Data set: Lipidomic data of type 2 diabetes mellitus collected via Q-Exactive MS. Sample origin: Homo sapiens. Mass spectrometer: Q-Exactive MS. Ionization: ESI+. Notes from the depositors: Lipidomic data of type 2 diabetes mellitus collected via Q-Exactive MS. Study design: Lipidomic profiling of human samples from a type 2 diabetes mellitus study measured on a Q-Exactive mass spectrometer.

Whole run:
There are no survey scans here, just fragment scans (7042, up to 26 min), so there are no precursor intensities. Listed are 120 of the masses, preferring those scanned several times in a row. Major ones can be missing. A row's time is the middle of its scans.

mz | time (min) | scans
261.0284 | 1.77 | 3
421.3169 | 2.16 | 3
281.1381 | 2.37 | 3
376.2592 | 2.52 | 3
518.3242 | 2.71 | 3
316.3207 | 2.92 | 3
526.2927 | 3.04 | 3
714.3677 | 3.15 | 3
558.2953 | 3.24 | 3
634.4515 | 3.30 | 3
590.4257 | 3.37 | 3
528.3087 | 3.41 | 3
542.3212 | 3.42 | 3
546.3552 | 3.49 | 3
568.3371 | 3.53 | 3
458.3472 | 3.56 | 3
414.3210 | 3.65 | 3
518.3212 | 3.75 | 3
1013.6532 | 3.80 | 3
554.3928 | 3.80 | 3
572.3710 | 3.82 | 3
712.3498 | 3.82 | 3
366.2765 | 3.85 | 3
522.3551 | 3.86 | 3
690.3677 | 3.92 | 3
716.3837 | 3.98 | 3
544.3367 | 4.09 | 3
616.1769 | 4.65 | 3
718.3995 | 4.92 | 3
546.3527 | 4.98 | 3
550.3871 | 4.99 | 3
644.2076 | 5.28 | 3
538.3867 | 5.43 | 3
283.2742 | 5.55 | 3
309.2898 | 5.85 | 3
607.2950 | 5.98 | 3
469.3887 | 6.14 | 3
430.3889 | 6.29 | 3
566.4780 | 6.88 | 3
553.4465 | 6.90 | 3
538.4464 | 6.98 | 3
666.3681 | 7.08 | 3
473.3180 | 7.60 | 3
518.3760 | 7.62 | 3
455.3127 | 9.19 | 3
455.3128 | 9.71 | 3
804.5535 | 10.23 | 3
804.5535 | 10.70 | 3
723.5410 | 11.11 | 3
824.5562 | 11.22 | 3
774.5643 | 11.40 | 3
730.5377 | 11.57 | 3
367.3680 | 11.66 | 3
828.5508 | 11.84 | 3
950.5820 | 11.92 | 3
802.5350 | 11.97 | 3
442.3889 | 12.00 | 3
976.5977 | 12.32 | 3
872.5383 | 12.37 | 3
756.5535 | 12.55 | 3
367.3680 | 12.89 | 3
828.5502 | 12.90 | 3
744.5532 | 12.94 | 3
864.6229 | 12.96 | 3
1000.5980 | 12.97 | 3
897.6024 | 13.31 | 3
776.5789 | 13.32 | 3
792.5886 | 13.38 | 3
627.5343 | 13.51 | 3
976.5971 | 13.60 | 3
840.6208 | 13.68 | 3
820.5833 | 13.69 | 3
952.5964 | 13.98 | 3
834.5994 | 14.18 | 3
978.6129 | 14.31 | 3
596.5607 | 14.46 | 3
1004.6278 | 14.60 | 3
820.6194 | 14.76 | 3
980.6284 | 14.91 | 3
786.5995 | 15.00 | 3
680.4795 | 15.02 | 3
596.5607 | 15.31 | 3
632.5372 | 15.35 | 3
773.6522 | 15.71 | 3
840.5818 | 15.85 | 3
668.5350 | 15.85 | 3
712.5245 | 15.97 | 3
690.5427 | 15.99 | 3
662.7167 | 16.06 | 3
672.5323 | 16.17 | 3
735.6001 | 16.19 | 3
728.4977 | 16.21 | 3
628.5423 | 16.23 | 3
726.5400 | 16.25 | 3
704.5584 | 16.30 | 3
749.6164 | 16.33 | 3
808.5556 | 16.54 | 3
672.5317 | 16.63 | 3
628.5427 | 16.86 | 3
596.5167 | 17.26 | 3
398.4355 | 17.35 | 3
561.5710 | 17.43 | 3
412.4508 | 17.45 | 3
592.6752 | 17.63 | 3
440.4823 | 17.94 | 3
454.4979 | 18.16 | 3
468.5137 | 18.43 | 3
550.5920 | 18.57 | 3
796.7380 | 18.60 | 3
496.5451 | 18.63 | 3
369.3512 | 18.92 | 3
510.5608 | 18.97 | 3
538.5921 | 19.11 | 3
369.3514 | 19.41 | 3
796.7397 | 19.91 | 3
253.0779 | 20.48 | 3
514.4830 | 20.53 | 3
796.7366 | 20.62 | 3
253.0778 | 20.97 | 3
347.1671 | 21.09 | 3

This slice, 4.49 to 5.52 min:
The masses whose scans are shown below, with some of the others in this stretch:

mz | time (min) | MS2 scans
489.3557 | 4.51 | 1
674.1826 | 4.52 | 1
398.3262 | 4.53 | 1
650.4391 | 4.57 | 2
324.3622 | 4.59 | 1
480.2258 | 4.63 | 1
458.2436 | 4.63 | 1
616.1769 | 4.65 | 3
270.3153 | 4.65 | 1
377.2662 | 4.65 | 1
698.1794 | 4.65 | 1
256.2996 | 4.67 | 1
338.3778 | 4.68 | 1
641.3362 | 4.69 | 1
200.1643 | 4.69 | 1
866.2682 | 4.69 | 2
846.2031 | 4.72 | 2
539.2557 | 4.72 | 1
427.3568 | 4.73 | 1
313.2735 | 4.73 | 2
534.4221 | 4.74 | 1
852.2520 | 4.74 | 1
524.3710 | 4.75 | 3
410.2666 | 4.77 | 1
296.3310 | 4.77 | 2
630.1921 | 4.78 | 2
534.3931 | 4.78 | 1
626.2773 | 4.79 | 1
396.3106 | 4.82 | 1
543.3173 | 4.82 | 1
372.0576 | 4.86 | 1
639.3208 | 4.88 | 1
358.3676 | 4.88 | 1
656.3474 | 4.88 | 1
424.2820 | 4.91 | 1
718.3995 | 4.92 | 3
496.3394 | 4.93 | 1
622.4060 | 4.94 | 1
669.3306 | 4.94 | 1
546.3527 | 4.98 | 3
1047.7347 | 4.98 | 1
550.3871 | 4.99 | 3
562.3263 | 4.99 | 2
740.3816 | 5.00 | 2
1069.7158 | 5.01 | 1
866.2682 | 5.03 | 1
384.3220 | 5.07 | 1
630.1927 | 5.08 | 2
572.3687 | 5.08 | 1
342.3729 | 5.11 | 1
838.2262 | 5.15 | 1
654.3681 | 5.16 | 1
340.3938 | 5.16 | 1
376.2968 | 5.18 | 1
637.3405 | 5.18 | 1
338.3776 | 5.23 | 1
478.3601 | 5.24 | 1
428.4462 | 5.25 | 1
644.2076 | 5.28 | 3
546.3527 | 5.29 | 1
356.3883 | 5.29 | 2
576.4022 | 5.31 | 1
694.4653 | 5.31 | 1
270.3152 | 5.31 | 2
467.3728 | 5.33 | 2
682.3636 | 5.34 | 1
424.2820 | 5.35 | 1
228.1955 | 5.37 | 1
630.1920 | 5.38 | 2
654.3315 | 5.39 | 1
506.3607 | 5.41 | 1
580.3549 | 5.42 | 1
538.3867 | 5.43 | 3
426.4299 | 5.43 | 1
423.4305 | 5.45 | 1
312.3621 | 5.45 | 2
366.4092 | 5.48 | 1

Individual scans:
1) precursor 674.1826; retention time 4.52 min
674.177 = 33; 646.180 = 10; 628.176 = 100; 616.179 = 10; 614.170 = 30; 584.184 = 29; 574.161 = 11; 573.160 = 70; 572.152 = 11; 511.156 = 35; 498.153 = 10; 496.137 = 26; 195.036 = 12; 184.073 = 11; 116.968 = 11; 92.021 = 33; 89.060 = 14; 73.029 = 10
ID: Mass differences fit C6H8O6 to 498.153. Small ions: 89.060 C4H9O2+, 73.029 C3H5O2+. No confident formula. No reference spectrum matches.

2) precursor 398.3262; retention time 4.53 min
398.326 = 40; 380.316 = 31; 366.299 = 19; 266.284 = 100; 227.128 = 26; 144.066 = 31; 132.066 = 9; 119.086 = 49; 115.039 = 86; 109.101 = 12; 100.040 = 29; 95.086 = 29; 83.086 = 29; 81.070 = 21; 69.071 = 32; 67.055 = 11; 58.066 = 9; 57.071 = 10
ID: Composition C23H44NO4+; not identified further. (p = 0.92).
Fragment ions: 398.326 precursor | 266.284 C18H36N+ (C5H8O4 lost) | 227.128 C12H19O4+ (C11H25N lost) | 144.066 C6H10NO3+ | 132.066 C5H10NO3+ | 119.086 C9H11+ | 115.039 C5H7O3+ | 109.101 C8H13+ | 100.040 C4H6NO2+ | 95.086 C7H11+ | 83.086 C6H11+ | 81.070 C6H9+ | 69.071 C5H9+ | 67.055 C5H7+ | 58.066 C3H8N+ | 57.071 C4H9+

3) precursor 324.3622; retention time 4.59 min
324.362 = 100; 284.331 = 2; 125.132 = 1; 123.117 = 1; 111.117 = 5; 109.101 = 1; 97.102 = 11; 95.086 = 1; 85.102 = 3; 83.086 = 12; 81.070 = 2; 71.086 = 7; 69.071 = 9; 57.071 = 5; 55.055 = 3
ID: Composition C22H46N+; not identified further. (p = 1.00).
Fragment ions: 324.362 precursor | 284.331 C19H42N+ (C3H4 lost) | 125.132 C9H17+ (C13H29N lost) | 123.117 C9H15+ | 111.117 C8H15+ | 109.101 C8H13+ | 97.102 C7H13+ | 95.086 C7H11+ | 85.102 C6H13+ | 83.086 C6H11+ | 81.070 C6H9+ | 71.086 C5H11+ | 69.071 C5H9+ | 57.071 C4H9+ | 55.055 C4H7+

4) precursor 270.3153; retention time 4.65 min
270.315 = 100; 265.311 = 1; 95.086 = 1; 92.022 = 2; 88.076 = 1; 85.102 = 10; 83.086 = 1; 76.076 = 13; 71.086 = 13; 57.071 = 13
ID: Composition C18H40N+; not identified further. (p = 1.00).
Fragment ions: 270.315 precursor | 85.102 C6H13+ (C12H27N lost) | 83.086 C6H11+ | 71.086 C5H11+ (C13H29N lost) | 57.071 C4H9+

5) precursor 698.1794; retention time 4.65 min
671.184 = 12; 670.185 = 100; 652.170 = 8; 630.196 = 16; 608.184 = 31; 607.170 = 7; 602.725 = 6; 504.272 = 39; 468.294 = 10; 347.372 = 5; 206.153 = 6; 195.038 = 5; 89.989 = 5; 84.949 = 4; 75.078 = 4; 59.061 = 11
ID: Mass differences fit CO to 670.185. Small ions: 59.061 C2H7N2+. No confident formula. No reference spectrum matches.

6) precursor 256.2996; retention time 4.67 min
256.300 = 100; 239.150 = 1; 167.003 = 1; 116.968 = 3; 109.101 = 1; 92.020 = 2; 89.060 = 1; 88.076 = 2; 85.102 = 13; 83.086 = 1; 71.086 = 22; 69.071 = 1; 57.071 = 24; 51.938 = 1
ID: Composition C17H38N+; not identified further. (p = 1.00).
Fragment ions: 256.300 precursor | 85.102 C6H13+ (C11H25N lost) | 83.086 C6H11+ | 71.086 C5H11+ (C12H27N lost) | 69.071 C5H9+ | 57.071 C4H9+ (C13H29N lost)

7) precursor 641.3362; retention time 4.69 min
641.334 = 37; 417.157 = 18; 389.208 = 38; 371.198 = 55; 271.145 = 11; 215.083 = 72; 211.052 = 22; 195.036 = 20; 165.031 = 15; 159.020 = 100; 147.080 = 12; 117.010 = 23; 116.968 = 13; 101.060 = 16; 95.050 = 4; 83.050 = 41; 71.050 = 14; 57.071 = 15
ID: Likely formula C33H54O8P2 ([M+H]+, ion C33H55O8P2+). (p = 0.91).
Possible structures for C33H54O8P2 [M+H]+ (probability): CC(C)(C)c1ccc(OP(O)OCC(CO)(CO)COP(O)Oc2ccc(C(C)(C)C)cc2C(C)(C)C)c(C(C)(C)C)c1, p=0.49 | CC(C)(C)c1cccc(C(C)(C)C)c1OP(O)OCC(CO)(CO)COP(O)Oc1c(C(C)(C)C)cccc1C(C)(C)C, p=0.16 | none of these, p=0.35
Fragment ions: 641.334 precursor | 371.198 C19H32O5P+ | 215.083 C10H16O3P+ | 211.052 C10H12O3P+ | 165.031 C5H10O4P+ | 159.020 C6H8O3P+ | 147.080 C10H11O+ | 101.060 C5H9O2+ | 95.050 C6H7O+ | 83.050 C5H7O+ | 71.050 C4H7O+ | 57.071 C4H9+

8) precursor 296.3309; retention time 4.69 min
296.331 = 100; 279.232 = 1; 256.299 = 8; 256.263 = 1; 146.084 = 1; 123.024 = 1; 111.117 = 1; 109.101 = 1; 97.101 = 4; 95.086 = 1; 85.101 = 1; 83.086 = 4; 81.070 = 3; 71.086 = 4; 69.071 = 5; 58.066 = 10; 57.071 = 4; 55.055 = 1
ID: Composition C20H42N+; not identified further. (p = 0.97).
Fragment ions: 296.331 precursor | 111.117 C8H15+ (C12H27N lost) | 109.101 C8H13+ | 97.101 C7H13+ (C13H29N lost) | 95.086 C7H11+ | 85.101 C6H13+ | 83.086 C6H11+ | 81.070 C6H9+ | 71.086 C5H11+ | 69.071 C5H9+ | 58.066 C3H8N+ | 57.071 C4H9+ | 55.055 C4H7+

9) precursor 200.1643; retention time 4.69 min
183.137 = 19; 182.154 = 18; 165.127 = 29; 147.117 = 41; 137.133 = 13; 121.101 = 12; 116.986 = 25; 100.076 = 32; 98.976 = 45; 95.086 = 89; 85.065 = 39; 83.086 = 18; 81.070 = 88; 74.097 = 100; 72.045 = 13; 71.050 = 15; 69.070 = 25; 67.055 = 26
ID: Composition C11H22NO2+; not identified further. (p = 0.99).
Fragment ions: 182.154 C11H20NO+ (H2O lost) | 165.127 C11H17O+ (H2O + NH3 lost) | 147.117 C11H15+ (2 H2O + NH3 lost) | 137.133 C10H17+ (CH5NO2 lost) | 121.101 C9H13+ | 100.076 C5H10NO+ (C6H12O lost) | 95.086 C7H11+ (C4H11NO2 lost) | 85.065 C5H9O+ (C6H13NO lost) | 83.086 C6H11+ (C5H11NO2 lost) | 81.070 C6H9+ (C5H13NO2 lost) | 74.097 C4H12N+ (C7H10O2 lost) | 72.045 C3H6NO+ (C8H16O lost) | 71.050 C4H7O+ (C7H15NO lost) | 69.070 C5H9+ (C6H13NO2 lost) | 67.055 C5H7+ (C6H15NO2 lost)

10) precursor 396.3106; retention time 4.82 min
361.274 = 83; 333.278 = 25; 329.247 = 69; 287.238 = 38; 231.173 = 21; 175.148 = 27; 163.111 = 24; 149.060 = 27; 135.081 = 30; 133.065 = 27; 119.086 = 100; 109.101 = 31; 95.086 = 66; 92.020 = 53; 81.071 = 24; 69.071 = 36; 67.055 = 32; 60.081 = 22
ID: Composition C23H42NO4+; not identified further. (p = 1.00).
Fragment ions: 361.274 C23H37O3+ (H2O + NH3 lost) | 329.247 C22H33O2+ | 287.238 C20H31O+ | 175.148 C13H19+ | 149.060 C9H9O2+ | 135.081 C9H11O+ | 133.065 C9H9O+ | 119.086 C9H11+ | 109.101 C8H13+ | 95.086 C7H11+ | 81.071 C6H9+ | 69.071 C5H9+ | 67.055 C5H7+

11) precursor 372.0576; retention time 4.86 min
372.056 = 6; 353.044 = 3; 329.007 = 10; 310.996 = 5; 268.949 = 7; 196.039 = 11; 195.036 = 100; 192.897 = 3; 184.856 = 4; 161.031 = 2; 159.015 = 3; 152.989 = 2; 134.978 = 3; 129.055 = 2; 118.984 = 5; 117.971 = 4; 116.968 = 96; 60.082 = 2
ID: Ranked ion formulas (unconfirmed): C16H16FKN3O2S+, score 0.50. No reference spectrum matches.

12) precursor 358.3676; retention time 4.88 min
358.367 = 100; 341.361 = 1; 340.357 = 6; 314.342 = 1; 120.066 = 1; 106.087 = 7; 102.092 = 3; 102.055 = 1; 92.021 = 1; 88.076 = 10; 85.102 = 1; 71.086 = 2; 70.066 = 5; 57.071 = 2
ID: Composition C22H48NO2+; not identified further. (p = 1.00).
Fragment ions: 358.367 precursor | 314.342 C20H44NO+ (C2H4O lost) | 85.102 C6H13+ | 71.086 C5H11+ | 57.071 C4H9+

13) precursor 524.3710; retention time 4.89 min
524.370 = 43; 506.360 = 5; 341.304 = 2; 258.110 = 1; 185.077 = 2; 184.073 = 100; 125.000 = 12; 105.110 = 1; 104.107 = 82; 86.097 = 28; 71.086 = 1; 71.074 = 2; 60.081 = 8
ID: Lipid: LPC 18:0 (C26H54NO7P, [M+H]+). The spectrum gives chain length, not branching or attachment site.
Fragment ions: 524.370 precursor | 184.073 C5H15NO4P+ | 125.000 C2H6O4P+ | 104.107 C5H14NO+ | 86.097 C5H12N+ | 60.081 C3H10N+

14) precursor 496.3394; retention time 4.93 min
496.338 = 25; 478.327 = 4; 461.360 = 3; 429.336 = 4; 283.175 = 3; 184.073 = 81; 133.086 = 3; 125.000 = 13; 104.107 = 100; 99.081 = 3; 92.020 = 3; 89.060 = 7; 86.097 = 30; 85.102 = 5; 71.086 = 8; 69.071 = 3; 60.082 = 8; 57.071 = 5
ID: Fragments are those of a lysophosphatidylcholine. Mass fits LPC 16:0, C24H50NO7P, as [M+H]+.
Fragment ions: 496.338 precursor | 184.073 C5H15NO4P+ | 125.000 C2H6O4P+ | 104.107 C5H14NO+ | 86.097 C5H12N+ | 85.102 C6H13+ | 71.086 C5H11+ | 60.082 C3H10N+ | 57.071 C4H9+

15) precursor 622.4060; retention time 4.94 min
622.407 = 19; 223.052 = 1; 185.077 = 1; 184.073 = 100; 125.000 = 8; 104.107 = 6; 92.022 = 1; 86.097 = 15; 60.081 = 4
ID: Likely formula C31H61NO9P ([M]+, ion C31H61NO9P+). (p = 0.96).
Fragment ions: 622.407 precursor | 184.073 C5H15NO4P+ | 125.000 C2H6O4P+ | 104.107 C5H14NO+ | 86.097 C5H12N+

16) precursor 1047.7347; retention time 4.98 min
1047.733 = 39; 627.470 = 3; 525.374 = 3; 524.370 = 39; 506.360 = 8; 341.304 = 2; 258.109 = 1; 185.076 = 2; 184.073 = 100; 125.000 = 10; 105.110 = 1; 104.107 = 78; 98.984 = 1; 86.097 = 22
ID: Composition C52H109N2O14P2+; not identified further. (p = 0.99). Class: Glycerophospholipids.
Fragment ions: 1047.733 precursor | 184.073 C5H15NO4P+ | 125.000 C2H6O4P+ | 104.107 C5H14NO+ | 86.097 C5H12N+

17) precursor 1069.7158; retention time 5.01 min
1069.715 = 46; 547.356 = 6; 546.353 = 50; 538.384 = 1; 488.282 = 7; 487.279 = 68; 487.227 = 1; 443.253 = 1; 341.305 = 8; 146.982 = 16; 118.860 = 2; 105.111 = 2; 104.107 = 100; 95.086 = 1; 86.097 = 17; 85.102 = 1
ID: Composition C52H108N2NaO14P2+; not identified further. (p = 0.99).
Fragment ions: 1069.715 precursor | 146.982 C2H5NaO4P+ | 104.107 C5H14NO+ | 86.097 C5H12N+

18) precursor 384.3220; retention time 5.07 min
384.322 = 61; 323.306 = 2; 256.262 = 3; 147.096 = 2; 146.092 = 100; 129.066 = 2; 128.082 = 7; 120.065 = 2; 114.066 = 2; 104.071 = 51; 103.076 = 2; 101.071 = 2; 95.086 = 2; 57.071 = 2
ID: Likely formula C21H41N3O3 ([M+H]+, ion C21H42N3O3+). (p = 0.91).
Possible structures for C21H41N3O3 [M+H]+ (probability): CCCCCCCCCCCCCCCC(=O)NC(=N)N(C)CC(=O)OC (in silico), p=0.15 | none of these, p=0.85
Fragment ions: 384.322 precursor | 146.092 C5H12N3O2+ | 128.082 C5H10N3O+ | 104.071 C4H10NO2+

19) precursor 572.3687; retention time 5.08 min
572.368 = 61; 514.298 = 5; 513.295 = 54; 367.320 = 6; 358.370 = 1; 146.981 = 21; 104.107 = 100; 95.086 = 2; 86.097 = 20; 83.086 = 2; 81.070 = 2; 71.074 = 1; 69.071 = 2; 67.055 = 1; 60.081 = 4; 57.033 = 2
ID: Likely formula C28H56NO7P ([M+Na]+, ion C28H56NNaO7P+). (p = 0.99).
Fragment ions: 572.368 precursor | 513.295 C25H47NaO7P+ (C3H9N lost) | 367.320 C21H44NaO3+ | 146.981 C2H5NaO4P+ | 104.107 C5H14NO+ | 86.097 C5H12N+ | 60.081 C3H10N+

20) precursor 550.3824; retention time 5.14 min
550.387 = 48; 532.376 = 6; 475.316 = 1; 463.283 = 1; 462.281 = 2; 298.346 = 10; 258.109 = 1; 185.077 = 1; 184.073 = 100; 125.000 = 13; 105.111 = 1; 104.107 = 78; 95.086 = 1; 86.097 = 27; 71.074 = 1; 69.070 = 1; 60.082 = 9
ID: Small ions: 104.107 C5H14NO+, 86.097 C5H12N+. Often a marker: 104.107 (choline); isomers are possible. No confident formula. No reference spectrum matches.

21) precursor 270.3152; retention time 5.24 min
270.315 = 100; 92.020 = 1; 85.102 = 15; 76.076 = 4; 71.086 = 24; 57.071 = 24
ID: Composition C18H40N+; not identified further. (p = 1.00).
Fragment ions: 270.315 precursor | 85.102 C6H13+ (C12H27N lost) | 71.086 C5H11+ (C13H29N lost) | 57.071 C4H9+

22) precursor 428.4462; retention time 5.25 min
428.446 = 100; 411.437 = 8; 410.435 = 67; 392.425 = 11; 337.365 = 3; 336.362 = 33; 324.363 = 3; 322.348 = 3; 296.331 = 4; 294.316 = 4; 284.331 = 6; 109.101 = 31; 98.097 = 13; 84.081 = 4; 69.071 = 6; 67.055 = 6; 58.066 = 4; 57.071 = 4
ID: Likely formula C27H57NO2 ([M+H]+, ion C27H58NO2+).

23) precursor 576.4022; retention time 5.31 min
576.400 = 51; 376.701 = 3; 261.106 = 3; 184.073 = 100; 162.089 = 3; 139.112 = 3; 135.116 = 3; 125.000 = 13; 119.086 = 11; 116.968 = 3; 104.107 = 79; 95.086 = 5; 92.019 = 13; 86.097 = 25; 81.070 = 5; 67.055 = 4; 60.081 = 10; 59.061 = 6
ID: Level 3: LPC 22:2 | C30H58NO7P | [M+H]+.
Fragment ions: 576.400 precursor | 184.073 C5H15NO4P+ | 125.000 C2H6O4P+ | 119.086 C9H11+ | 104.107 C5H14NO+ | 95.086 C7H11+ | 86.097 C5H12N+ | 81.070 C6H9+ | 67.055 C5H7+ | 60.081 C3H10N+

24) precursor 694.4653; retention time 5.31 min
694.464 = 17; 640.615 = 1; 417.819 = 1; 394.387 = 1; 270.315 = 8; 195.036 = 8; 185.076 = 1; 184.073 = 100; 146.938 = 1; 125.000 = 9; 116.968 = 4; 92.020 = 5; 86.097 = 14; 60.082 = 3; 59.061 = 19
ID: Likely the lipid PC 27:1;O2 (C35H69NO10P, [M]+). (p = 0.90).
Fragment ions: 694.464 precursor | 270.315 C18H40N+ | 184.073 C5H15NO4P+ | 125.000 C2H6O4P+ | 86.097 C5H12N+

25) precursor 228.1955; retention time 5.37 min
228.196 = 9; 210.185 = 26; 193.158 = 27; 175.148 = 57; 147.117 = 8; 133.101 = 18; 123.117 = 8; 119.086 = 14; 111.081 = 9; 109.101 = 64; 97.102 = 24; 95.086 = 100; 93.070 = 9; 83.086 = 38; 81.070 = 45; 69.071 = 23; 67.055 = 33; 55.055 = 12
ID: Composition C13H26NO2+; not identified further. (p = 1.00).
Fragment ions: 228.196 precursor | 210.185 C13H24NO+ (H2O lost) | 193.158 C13H21O+ (H2O + NH3 lost) | 175.148 C13H19+ (2 H2O + NH3 lost) | 147.117 C11H15+ | 133.101 C10H13+ | 123.117 C9H15+ (C4H11NO2 lost) | 119.086 C9H11+ | 111.081 C7H11O+ (C6H15NO lost) | 109.101 C8H13+ (C5H13NO2 lost) | 97.102 C7H13+ (C6H13NO2 lost) | 95.086 C7H11+ (C6H15NO2 lost) | 93.070 C7H9+ | 83.086 C6H11+ (C7H15NO2 lost) | 81.070 C6H9+ (C7H17NO2 lost) | 69.071 C5H9+ (C8H17NO2 lost) | 67.055 C5H7+ (C8H19NO2 lost) | 55.055 C4H7+ (C9H19NO2 lost)

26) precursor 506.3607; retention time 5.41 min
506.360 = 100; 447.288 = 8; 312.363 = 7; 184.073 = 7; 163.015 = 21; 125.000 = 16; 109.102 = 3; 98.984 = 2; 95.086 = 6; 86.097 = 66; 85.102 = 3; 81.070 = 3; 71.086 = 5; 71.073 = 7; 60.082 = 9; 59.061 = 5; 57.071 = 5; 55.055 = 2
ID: Composition C26H53NO6P+; not identified further. (p = 1.00).
Fragment ions: 506.360 precursor | 447.288 C23H44O6P+ (C3H9N lost) | 312.363 C21H46N+ (C5H7O6P lost) | 184.073 C5H15NO4P+ | 163.015 C5H8O4P+ | 125.000 C2H6O4P+ | 95.086 C7H11+ | 86.097 C5H12N+ | 85.102 C6H13+ | 81.070 C6H9+ | 71.086 C5H11+ | 60.082 C3H10N+ | 57.071 C4H9+

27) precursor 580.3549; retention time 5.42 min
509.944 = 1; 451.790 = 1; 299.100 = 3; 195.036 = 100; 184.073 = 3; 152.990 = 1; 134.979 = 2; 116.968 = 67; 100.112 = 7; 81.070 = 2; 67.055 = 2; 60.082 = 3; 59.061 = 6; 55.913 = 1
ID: Small ions: 100.112 C6H14N+, 59.061 C2H7N2+. No confident formula. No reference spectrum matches.

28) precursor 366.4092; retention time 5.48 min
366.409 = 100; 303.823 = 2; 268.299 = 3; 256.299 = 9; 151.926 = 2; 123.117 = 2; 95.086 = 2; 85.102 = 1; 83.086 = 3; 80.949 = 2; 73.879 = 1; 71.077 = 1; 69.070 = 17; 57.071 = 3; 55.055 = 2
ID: Tentative composition C25H52N+. (p = 0.86).
Fragment ions: 366.409 precursor | 123.117 C9H15+ | 95.086 C7H11+ | 85.102 C6H13+ | 83.086 C6H11+ | 69.070 C5H9+ | 57.071 C4H9+ | 55.055 C4H7+

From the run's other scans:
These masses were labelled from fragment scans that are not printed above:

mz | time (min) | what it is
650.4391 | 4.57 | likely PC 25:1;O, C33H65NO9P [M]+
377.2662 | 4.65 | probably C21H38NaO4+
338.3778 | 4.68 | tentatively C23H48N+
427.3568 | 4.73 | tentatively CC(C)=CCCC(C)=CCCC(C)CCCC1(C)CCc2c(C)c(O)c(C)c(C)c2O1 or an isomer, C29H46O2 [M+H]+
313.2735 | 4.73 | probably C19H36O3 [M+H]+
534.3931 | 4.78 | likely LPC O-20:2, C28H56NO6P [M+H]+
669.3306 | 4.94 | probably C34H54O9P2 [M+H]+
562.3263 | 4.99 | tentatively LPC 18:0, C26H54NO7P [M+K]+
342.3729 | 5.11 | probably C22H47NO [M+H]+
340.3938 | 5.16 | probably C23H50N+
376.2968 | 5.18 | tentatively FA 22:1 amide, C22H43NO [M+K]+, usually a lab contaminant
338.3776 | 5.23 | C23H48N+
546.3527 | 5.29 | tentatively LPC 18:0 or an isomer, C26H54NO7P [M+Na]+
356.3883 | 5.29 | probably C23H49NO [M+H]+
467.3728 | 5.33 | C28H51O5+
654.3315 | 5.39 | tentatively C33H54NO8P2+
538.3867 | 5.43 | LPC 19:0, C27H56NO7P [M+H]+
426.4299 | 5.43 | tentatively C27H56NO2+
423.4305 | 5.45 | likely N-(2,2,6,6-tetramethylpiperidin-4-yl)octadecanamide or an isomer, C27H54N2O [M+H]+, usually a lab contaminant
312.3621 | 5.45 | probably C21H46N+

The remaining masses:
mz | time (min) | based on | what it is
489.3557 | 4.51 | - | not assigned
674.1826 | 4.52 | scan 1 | not assigned
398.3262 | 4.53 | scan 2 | C23H44NO4+
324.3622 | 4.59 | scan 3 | C22H46N+
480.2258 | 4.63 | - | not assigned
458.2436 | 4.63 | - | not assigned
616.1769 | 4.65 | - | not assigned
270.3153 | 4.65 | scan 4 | C18H40N+
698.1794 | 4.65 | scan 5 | not assigned
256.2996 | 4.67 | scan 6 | C17H38N+
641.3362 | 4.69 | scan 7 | probably C33H54O8P2 [M+H]+
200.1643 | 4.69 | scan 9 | C11H22NO2+
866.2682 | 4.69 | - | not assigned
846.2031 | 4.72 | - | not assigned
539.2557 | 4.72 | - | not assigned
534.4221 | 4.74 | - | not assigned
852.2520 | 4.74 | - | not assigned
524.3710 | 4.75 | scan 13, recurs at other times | LPC 18:0, C26H54NO7P [M+H]+ (perhaps background, or a peak's tail)
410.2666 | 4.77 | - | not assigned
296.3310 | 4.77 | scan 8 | C20H42N+
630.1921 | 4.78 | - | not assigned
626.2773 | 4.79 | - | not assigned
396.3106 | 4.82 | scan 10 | C23H42NO4+
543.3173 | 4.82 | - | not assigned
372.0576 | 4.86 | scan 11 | not assigned
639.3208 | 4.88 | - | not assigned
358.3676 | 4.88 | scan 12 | C22H48NO2+
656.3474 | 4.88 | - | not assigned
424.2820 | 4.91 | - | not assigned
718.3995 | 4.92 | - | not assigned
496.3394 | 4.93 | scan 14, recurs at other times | LPC 16:0, C24H50NO7P [M+H]+ (perhaps background, or a peak's tail)
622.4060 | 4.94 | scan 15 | probably C31H61NO9P [M]+
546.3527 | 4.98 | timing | probably [M+Na]+ of the molecule that gives 562.3263 (tentatively LPC 18:0)
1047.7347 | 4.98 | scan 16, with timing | probably [2M+H]+ of the molecule that gives 562.3263 (tentatively LPC 18:0)
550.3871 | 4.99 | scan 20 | not assigned
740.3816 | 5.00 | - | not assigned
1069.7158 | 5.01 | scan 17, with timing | probably [2M+Na]+ of the molecule that gives 562.3263 (tentatively LPC 18:0)
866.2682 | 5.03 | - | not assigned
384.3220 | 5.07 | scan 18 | probably C21H41N3O3 [M+H]+
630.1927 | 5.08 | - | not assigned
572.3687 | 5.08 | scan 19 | probably C28H56NO7P [M+Na]+
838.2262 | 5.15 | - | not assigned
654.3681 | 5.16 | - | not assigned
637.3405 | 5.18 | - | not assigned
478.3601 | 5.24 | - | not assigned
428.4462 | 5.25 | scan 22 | probably C27H57NO2 [M+H]+
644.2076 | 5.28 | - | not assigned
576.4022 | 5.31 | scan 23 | LPC 22:2, C30H58NO7P [M+H]+
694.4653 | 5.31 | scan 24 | likely PC 27:1;O2, C35H69NO10P [M]+
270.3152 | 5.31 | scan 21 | C18H40N+
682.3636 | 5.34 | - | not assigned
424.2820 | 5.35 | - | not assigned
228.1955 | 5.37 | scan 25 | C13H26NO2+
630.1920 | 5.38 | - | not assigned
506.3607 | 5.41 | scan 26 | C26H53NO6P+
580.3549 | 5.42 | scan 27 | not assigned
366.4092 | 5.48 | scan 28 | tentatively C25H52N+

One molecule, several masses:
- At 4.99 min, 4 masses probably come from one molecule, tentatively LPC 18:0 (C26H54NO7P): 562.3263 [M+K]+, 546.3527 [M+Na]+, 1047.7347 [2M+H]+ and 1069.7158 [2M+Na]+.